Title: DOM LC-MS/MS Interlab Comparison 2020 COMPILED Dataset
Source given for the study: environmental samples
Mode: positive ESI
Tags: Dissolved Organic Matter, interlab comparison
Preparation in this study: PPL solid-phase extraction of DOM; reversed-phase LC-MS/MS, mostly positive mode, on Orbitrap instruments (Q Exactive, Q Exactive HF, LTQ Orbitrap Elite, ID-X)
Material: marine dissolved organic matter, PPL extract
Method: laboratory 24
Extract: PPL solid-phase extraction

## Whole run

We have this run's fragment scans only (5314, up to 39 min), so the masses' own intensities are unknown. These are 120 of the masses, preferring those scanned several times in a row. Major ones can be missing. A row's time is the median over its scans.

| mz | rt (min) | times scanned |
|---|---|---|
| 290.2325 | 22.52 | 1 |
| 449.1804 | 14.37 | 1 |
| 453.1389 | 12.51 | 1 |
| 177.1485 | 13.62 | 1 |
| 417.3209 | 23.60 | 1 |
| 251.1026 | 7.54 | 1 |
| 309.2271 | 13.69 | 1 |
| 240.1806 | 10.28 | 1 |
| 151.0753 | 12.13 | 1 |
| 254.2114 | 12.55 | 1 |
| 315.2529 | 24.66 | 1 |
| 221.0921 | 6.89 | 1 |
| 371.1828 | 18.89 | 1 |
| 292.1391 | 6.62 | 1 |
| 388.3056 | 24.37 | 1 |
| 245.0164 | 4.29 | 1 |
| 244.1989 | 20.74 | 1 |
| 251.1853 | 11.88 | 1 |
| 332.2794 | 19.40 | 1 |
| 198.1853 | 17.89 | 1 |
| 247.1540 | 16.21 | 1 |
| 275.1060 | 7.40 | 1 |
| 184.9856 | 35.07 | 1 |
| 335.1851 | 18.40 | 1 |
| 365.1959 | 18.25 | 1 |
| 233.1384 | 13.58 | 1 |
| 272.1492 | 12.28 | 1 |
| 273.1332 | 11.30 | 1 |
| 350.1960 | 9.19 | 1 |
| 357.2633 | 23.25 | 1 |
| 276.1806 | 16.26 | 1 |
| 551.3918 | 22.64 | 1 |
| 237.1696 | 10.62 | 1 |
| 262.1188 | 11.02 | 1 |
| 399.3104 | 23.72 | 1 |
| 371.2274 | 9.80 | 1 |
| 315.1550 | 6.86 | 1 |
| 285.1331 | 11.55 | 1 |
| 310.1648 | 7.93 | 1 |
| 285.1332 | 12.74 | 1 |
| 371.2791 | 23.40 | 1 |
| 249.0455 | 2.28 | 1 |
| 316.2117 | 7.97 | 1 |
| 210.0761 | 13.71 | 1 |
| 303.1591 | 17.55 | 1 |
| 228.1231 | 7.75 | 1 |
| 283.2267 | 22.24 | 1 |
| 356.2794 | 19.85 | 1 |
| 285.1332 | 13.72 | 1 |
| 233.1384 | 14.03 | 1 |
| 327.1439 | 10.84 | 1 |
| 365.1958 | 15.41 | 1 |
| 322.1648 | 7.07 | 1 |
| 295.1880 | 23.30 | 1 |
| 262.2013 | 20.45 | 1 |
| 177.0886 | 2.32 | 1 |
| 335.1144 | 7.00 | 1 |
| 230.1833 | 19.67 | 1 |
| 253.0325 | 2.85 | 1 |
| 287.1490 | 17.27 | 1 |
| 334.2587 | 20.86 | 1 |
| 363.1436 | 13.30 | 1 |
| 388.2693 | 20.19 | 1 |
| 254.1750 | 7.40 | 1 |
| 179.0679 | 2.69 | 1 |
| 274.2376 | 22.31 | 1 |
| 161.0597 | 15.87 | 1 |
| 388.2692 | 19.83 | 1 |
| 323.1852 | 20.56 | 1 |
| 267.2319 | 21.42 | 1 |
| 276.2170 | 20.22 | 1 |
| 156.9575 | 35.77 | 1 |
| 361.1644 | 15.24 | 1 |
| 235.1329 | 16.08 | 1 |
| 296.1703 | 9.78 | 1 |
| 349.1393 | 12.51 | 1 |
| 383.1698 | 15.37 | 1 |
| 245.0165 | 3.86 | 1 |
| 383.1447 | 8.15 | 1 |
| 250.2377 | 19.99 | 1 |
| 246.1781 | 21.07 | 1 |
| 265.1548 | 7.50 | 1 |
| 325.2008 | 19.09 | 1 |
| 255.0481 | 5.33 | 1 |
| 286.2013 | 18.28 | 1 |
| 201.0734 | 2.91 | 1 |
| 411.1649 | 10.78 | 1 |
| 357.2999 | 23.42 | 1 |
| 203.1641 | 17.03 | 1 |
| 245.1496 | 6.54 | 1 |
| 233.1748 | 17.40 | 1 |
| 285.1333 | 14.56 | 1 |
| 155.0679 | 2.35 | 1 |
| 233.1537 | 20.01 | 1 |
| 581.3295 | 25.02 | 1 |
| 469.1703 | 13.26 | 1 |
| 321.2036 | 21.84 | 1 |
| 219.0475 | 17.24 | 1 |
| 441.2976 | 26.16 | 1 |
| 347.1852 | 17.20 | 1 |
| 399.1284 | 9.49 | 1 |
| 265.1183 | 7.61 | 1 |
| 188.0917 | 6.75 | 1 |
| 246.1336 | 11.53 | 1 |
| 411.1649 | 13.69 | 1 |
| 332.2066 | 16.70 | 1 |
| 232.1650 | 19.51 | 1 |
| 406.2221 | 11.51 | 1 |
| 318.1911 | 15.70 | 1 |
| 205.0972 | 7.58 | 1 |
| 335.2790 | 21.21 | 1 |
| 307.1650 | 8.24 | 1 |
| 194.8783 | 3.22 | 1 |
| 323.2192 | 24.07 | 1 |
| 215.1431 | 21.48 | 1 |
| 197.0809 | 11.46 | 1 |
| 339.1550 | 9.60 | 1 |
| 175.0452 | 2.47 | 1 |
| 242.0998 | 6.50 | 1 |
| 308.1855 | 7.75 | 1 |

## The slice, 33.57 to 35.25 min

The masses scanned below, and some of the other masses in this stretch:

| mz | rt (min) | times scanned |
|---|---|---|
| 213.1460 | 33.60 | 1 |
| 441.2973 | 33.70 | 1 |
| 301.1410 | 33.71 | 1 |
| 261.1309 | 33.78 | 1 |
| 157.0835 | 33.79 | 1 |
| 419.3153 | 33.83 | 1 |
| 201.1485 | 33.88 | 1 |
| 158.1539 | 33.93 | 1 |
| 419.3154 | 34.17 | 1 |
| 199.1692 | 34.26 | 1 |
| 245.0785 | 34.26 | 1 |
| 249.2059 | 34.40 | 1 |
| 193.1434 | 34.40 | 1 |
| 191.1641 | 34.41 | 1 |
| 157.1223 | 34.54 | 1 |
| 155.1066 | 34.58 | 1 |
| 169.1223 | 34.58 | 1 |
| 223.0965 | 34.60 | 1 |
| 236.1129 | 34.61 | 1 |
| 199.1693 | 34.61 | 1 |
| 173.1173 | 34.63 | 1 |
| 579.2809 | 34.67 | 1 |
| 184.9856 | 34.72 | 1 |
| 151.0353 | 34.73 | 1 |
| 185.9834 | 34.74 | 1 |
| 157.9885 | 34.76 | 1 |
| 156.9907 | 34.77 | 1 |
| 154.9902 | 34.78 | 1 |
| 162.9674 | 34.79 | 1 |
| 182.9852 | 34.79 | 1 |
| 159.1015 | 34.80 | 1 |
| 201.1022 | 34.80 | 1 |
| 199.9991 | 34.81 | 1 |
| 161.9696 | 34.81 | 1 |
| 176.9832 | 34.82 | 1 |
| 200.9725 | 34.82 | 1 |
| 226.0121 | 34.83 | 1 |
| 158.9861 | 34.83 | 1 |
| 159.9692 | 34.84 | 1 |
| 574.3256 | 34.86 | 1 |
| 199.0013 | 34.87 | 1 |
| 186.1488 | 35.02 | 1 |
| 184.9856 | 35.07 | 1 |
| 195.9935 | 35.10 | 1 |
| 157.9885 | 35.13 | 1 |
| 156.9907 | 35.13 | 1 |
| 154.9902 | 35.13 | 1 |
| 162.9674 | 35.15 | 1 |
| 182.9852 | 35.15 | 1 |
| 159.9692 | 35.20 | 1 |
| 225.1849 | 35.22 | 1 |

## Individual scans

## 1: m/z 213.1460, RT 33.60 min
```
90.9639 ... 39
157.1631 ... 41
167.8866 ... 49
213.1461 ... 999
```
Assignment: The ion is C10H22NaO3+. Another ion of the same compound would help confirm this.

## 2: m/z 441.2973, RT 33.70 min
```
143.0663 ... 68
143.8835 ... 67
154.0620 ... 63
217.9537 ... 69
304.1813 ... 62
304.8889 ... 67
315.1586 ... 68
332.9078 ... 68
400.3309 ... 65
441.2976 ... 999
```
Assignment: The ion is C26H42NaO4+. Another ion of the same compound would help confirm this.

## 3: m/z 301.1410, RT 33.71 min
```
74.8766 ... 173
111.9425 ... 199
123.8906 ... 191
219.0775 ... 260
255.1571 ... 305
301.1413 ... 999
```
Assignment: The ion is C16H22NaO4+. Another ion of the same compound would help confirm this.

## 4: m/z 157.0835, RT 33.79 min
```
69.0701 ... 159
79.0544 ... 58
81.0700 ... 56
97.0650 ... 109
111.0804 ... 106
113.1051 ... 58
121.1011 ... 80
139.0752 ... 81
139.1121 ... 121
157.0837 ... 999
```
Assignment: Tentative composition C6H14NaO3+. The call may need more than this one scan.

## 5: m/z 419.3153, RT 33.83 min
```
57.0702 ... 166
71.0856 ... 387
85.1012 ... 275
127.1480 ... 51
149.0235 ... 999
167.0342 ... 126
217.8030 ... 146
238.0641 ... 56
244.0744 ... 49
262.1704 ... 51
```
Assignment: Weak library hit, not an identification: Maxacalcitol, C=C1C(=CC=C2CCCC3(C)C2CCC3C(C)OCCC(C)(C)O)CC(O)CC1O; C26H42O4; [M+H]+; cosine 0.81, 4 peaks. Tentative formulas, best first: C26H43O4+ 0.78. If right, neutral C26H42O4, [M+H]+. Under C26H43O4+: fragment formulas: 167.0342 C8H7O4+, 149.0235 C8H5O3+, 127.1480 C9H19+, 85.1012 C6H13+, 71.0856 C5H11+, 57.0702 C4H9+.

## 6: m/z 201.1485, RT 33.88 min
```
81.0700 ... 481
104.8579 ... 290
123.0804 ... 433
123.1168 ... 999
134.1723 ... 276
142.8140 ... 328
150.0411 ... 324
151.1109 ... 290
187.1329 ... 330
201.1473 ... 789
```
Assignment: Tentative composition C11H21O3+.
Fragment ions: 81.0700 C6H9+; 123.0804 C8H11O+; 123.1168 C9H15+ (loss of C2H6O3); 151.1109 C10H15O+; 187.1329 C10H19O3+ (loss of CH2); 201.1473 C11H21O3+ precursor

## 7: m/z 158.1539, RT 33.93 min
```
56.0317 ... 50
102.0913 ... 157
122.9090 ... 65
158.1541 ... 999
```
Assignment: C9H20NO+; most likely C9H19NO as [M+H]+. No structure assigned.
Fragment ions: 102.0913 C5H12NO+ (loss of C4H8); 158.1541 C9H20NO+ precursor

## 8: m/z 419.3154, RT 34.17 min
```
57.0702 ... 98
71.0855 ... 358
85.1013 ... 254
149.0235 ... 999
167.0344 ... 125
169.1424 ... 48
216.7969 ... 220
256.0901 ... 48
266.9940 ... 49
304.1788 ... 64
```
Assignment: [M+H]+ of C26H42O4; probably Diisononyl phthalate, CC(C)CCCCCCOC(=O)c1ccccc1C(=O)OCCCCCCC(C)C or a near isomer. Class: Benzene and substituted derivatives.
Fragment ions: 57.0702 C4H9+; 71.0855 C5H11+; 85.1013 C6H13+; 149.0235 C8H5O3+; 167.0344 C8H7O4+
Possible structures for C26H42O4 [M+H]+ (probability): Diisononyl phthalate, CC(C)CCCCCCOC(=O)c1ccccc1C(=O)OCCCCCCC(C)C (0.36); Bis(3,5,5-trimethylhexyl) phthalate, CC(CCOC(=O)c1ccccc1C(=O)OCCC(C)CC(C)(C)C)CC(C)(C)C (0.08); none of these (0.56)

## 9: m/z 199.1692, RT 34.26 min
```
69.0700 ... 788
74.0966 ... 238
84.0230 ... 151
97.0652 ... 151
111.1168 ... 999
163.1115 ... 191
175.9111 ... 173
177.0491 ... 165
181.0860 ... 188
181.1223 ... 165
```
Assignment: C12H23O2+; most likely C12H22O2 as [M+H]+. No structure assigned.
Fragment ions: 69.0700 C5H9+; 97.0652 C6H9O+; 111.1168 C8H15+ (loss of C4H8O2)
Possible structures for C12H22O2 [M+H]+ (probability): 1-Octen-3-yl butyrate, C=CC(CCCCC)OC(=O)CCC (0.16); none of these (0.84)

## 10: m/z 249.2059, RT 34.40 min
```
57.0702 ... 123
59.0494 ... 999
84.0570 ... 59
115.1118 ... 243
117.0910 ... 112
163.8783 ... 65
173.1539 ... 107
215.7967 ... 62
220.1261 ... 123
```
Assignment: C13H29O4+; most likely C13H28O4 as [M+H]+. No structure assigned. Class: Organooxygen compounds.
Fragment ions: 57.0702 C4H9+; 59.0494 C3H7O+; 115.1118 C7H15O+; 117.0910 C6H13O2+; 173.1539 C10H21O2+ (loss of C3H8O2)
Possible structures for C13H28O4 [M+H]+ (probability): Tri(propylene glycol) butyl ether, CCCCOCC(C)OCC(C)OCC(C)O (0.11); 2-[2-(2-butoxypropoxy)propoxy]propan-1-ol, CCCCOC(C)COC(C)COC(C)CO (0.04); 3-[3-(3-butoxypropoxy)propoxy]propan-1-ol, CCCCOCCCOCCCOCCCO (0.03); none of these (0.82)

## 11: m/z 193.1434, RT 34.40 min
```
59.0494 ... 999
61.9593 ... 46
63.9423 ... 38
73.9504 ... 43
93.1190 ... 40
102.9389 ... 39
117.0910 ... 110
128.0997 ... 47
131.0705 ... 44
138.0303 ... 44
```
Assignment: C9H21O4+; most likely C9H20O4 as [M+H]+. No structure assigned. Class: Organooxygen compounds.
Fragment ions: 59.0494 C3H7O+; 117.0910 C6H13O2+ (loss of C3H8O2); 131.0705 C6H11O3+
Possible structures for C9H20O4 [M+H]+ (probability): 3-[3-(3-hydroxypropoxy)propoxy]propan-1-ol, OCCCOCCCOCCCO (0.22); 2-[2-(2-hydroxypropoxy)propoxy]propan-1-ol, CC(O)COC(C)COC(C)CO (0.09); CC(CO)OCCCOCCCO (in silico) (0.04); none of these (0.65)

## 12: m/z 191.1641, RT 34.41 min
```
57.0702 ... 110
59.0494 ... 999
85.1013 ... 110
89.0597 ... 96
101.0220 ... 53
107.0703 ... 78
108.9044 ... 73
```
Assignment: C10H23O3+; most likely C10H22O3 as [M+H]+. No structure assigned. Class: Organooxygen compounds.
Fragment ions: 57.0702 C4H9+; 59.0494 C3H7O+; 85.1013 C6H13+; 89.0597 C4H9O2+; 107.0703 C4H11O3+ (loss of C6H12)

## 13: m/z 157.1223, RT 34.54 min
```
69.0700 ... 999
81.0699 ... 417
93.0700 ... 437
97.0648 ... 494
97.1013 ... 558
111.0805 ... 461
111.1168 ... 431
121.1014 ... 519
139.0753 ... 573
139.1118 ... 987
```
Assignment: C9H17O2+; most likely C9H16O2 as [M+H]+. No structure assigned. Class: Lactones.
Fragment ions: 69.0700 C5H9+ (loss of C4H8O2); 81.0699 C6H9+ (loss of C3H8O2); 93.0700 C7H9+; 97.0648 C6H9O+ (loss of C3H8O); 97.1013 C7H13+ (loss of C2H4O2); 111.0805 C7H11O+ (loss of C2H6O); 111.1168 C8H15+ (loss of CH2O2); 121.1014 C9H13+ (loss of 2 H2O); 139.1118 C9H15O+ (loss of H2O)
Possible structures for C9H16O2 [M+H]+ (probability): Hept-trans-2-en-1-yl acetate, CCCCC=CCOC(C)=O (0.03); hex-2-en-1-yl propanoate, CCCC=CCOC(=O)CC (0.03); Delta-nonalactone, CCCCC1CCCC(=O)O1 (0.03); Allyl hexanoate, C=CCOC(=O)CCCCC (0.03); none of these (0.88)

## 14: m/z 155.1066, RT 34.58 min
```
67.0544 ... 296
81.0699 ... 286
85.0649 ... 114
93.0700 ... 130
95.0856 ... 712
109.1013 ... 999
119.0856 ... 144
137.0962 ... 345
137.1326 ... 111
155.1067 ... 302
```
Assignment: The ion is C9H15O2+.
Fragment ions: 67.0544 C5H7+ (loss of C4H8O2); 81.0699 C6H9+ (loss of C3H6O2); 85.0649 C5H9O+ (loss of C4H6O); 93.0700 C7H9+ (loss of C2H6O2); 95.0856 C7H11+ (loss of C2H4O2); 109.1013 C8H13+ (loss of CH2O2); 119.0856 C9H11+ (loss of 2 H2O); 137.0962 C9H13O+ (loss of H2O); 155.1067 C9H15O2+ precursor

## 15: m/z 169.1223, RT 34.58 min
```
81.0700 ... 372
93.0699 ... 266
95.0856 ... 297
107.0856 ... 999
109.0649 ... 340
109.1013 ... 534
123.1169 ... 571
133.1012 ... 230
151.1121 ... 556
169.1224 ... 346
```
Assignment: C10H17O2+; most likely C10H16O2 as [M+H]+. No structure assigned.
Fragment ions: 81.0700 C6H9+ (loss of C4H8O2); 93.0699 C7H9+ (loss of C3H8O2); 95.0856 C7H11+ (loss of C3H6O2); 107.0856 C8H11+ (loss of C2H6O2); 109.0649 C7H9O+ (loss of C3H8O); 109.1013 C8H13+ (loss of C2H4O2); 123.1169 C9H15+ (loss of CH2O2); 133.1012 C10H13+ (loss of 2 H2O); 151.1121 C10H15O+ (loss of H2O); 169.1224 C10H17O2+ precursor

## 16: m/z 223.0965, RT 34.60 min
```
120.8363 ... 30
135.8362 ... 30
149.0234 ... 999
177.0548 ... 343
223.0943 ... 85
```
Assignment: C12H15O4+; most likely C12H14O4 as [M+H]+. No structure assigned.
Fragment ions: 149.0234 C8H5O3+ (loss of C4H10O); 177.0548 C10H9O3+ (loss of C2H6O); 223.0943 C12H15O4+ precursor
Possible structures for C12H14O4 [M+H]+ (probability): Diethyl phthalate, CCOC(=O)c1ccccc1C(=O)OCC (0.32); none of these (0.68)

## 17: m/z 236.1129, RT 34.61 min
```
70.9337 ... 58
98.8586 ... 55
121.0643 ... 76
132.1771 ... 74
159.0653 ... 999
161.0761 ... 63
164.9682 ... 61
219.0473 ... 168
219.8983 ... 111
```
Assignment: The ion is C9H18NO6+.
Fragment ions: 121.0643 C8H9O+; 159.0653 C7H11O4+ (loss of C2H7NO2)
Possible structures for C9H14O6 [M+NH4]+ (probability): triacetin, CC(=O)OCC(COC(C)=O)OC(C)=O (0.47); none of these (0.53)

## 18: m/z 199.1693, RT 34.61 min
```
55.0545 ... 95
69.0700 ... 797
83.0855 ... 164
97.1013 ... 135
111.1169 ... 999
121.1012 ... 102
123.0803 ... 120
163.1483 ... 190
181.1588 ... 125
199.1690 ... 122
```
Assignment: The ion is C12H23O2+.
Fragment ions: 55.0545 C4H7+; 69.0700 C5H9+; 83.0855 C6H11+; 97.1013 C7H13+; 111.1169 C8H15+ (loss of C4H8O2); 121.1012 C9H13+; 163.1483 C12H19+ (loss of 2 H2O); 181.1588 C12H21O+ (loss of H2O); 199.1690 C12H23O2+ precursor

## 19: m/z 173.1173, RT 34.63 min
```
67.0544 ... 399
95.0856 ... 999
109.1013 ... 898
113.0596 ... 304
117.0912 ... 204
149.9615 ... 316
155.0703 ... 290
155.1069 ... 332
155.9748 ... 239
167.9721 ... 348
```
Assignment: The ion is C9H17O3+.
Fragment ions: 67.0544 C5H7+; 95.0856 C7H11+ (loss of C2H6O3); 109.1013 C8H13+ (loss of CH2O2 + H2O); 113.0596 C6H9O2+ (loss of C3H8O); 117.0912 C6H13O2+ (loss of C3H4O); 155.1069 C9H15O2+ (loss of H2O)

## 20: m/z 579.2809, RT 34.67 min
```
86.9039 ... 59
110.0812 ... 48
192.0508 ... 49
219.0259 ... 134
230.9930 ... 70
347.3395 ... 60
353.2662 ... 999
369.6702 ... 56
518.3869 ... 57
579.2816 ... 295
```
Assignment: A weak lead: SQMG 16:0, C25H48O11S, [M+Na]+. Another ion of the same compound would help confirm this.
Fragment ions: 353.2662 C19H38NaO4+; 579.2816 C25H48NaO11S+ precursor

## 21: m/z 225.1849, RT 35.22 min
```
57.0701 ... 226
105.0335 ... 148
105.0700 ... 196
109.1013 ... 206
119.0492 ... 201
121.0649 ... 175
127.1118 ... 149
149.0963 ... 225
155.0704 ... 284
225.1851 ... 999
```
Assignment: The ion is C14H25O2+.
Fragment ions: 57.0701 C4H9+; 105.0700 C8H9+; 109.1013 C8H13+; 121.0649 C8H9O+; 127.1118 C8H15O+ (loss of C6H10O); 225.1851 C14H25O2+ precursor

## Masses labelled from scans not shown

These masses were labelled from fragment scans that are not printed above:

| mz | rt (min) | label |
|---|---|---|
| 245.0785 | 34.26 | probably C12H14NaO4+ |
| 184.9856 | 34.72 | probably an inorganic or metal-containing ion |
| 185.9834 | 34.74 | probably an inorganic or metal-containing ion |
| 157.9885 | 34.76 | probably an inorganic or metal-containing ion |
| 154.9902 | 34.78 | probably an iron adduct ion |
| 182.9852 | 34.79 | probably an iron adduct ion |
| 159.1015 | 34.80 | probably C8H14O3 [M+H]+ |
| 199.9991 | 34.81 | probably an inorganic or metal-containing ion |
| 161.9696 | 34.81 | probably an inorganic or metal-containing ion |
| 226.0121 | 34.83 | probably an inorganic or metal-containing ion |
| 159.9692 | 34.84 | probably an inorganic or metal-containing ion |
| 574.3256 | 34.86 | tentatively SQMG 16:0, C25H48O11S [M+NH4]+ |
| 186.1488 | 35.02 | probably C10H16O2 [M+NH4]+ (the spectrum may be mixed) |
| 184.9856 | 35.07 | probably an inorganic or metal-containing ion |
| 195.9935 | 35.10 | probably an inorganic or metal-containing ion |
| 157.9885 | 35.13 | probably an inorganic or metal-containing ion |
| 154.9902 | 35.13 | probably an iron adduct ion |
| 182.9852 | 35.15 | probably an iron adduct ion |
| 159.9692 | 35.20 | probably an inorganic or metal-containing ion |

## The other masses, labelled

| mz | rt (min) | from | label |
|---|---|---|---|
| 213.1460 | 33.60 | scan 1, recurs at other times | probably C10H22NaO3+ (perhaps background, or a peak's tail) |
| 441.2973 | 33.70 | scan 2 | probably C26H42NaO4+ |
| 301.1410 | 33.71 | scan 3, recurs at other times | probably C16H22NaO4+ (perhaps background, or a peak's tail) |
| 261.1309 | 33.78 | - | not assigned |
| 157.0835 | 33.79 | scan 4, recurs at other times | tentatively C6H14NaO3+ (perhaps background, or a peak's tail) |
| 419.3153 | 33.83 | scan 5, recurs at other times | not assigned (perhaps background, or a peak's tail) |
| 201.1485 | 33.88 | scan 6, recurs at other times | tentatively C11H21O3+ (perhaps background, or a peak's tail) |
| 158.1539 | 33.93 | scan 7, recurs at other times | probably C9H19NO [M+H]+ (perhaps background, or a peak's tail) |
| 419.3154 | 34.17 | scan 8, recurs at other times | likely Diisononyl phthalate or an isomer, C26H42O4 [M+H]+, usually a lab contaminant (perhaps background, or a peak's tail) |
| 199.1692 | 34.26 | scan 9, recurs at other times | probably C12H22O2 [M+H]+ (perhaps background, or a peak's tail) |
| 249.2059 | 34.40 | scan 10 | probably C13H28O4 [M+H]+ |
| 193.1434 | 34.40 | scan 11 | probably C9H20O4 [M+H]+ |
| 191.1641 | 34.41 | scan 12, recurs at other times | probably C10H22O3 [M+H]+ (perhaps background, or a peak's tail) |
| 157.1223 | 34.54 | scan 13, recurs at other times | probably C9H16O2 [M+H]+ (perhaps background, or a peak's tail) |
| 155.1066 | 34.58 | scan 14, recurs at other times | C9H15O2+ (perhaps background, or a peak's tail) |
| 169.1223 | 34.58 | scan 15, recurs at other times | probably C10H16O2 [M+H]+ (perhaps background, or a peak's tail) |
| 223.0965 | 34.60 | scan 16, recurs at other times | probably C12H14O4 [M+H]+ (perhaps background, or a peak's tail) |
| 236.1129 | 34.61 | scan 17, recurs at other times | C9H18NO6+ (perhaps background, or a peak's tail) |
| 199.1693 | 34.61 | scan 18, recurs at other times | C12H23O2+ (perhaps background, or a peak's tail) |
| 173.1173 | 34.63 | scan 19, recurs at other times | C9H17O3+ (perhaps background, or a peak's tail) |
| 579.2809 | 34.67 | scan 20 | tentatively SQMG 16:0, C25H48O11S [M+Na]+ |
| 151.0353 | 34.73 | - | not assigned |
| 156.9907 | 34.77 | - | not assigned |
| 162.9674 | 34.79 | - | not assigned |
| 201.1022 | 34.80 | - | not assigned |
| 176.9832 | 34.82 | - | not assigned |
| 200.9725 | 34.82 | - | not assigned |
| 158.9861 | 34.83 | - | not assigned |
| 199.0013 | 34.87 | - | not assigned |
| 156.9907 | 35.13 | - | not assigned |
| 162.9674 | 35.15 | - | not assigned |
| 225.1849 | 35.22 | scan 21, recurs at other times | C14H25O2+ (perhaps background, or a peak's tail) |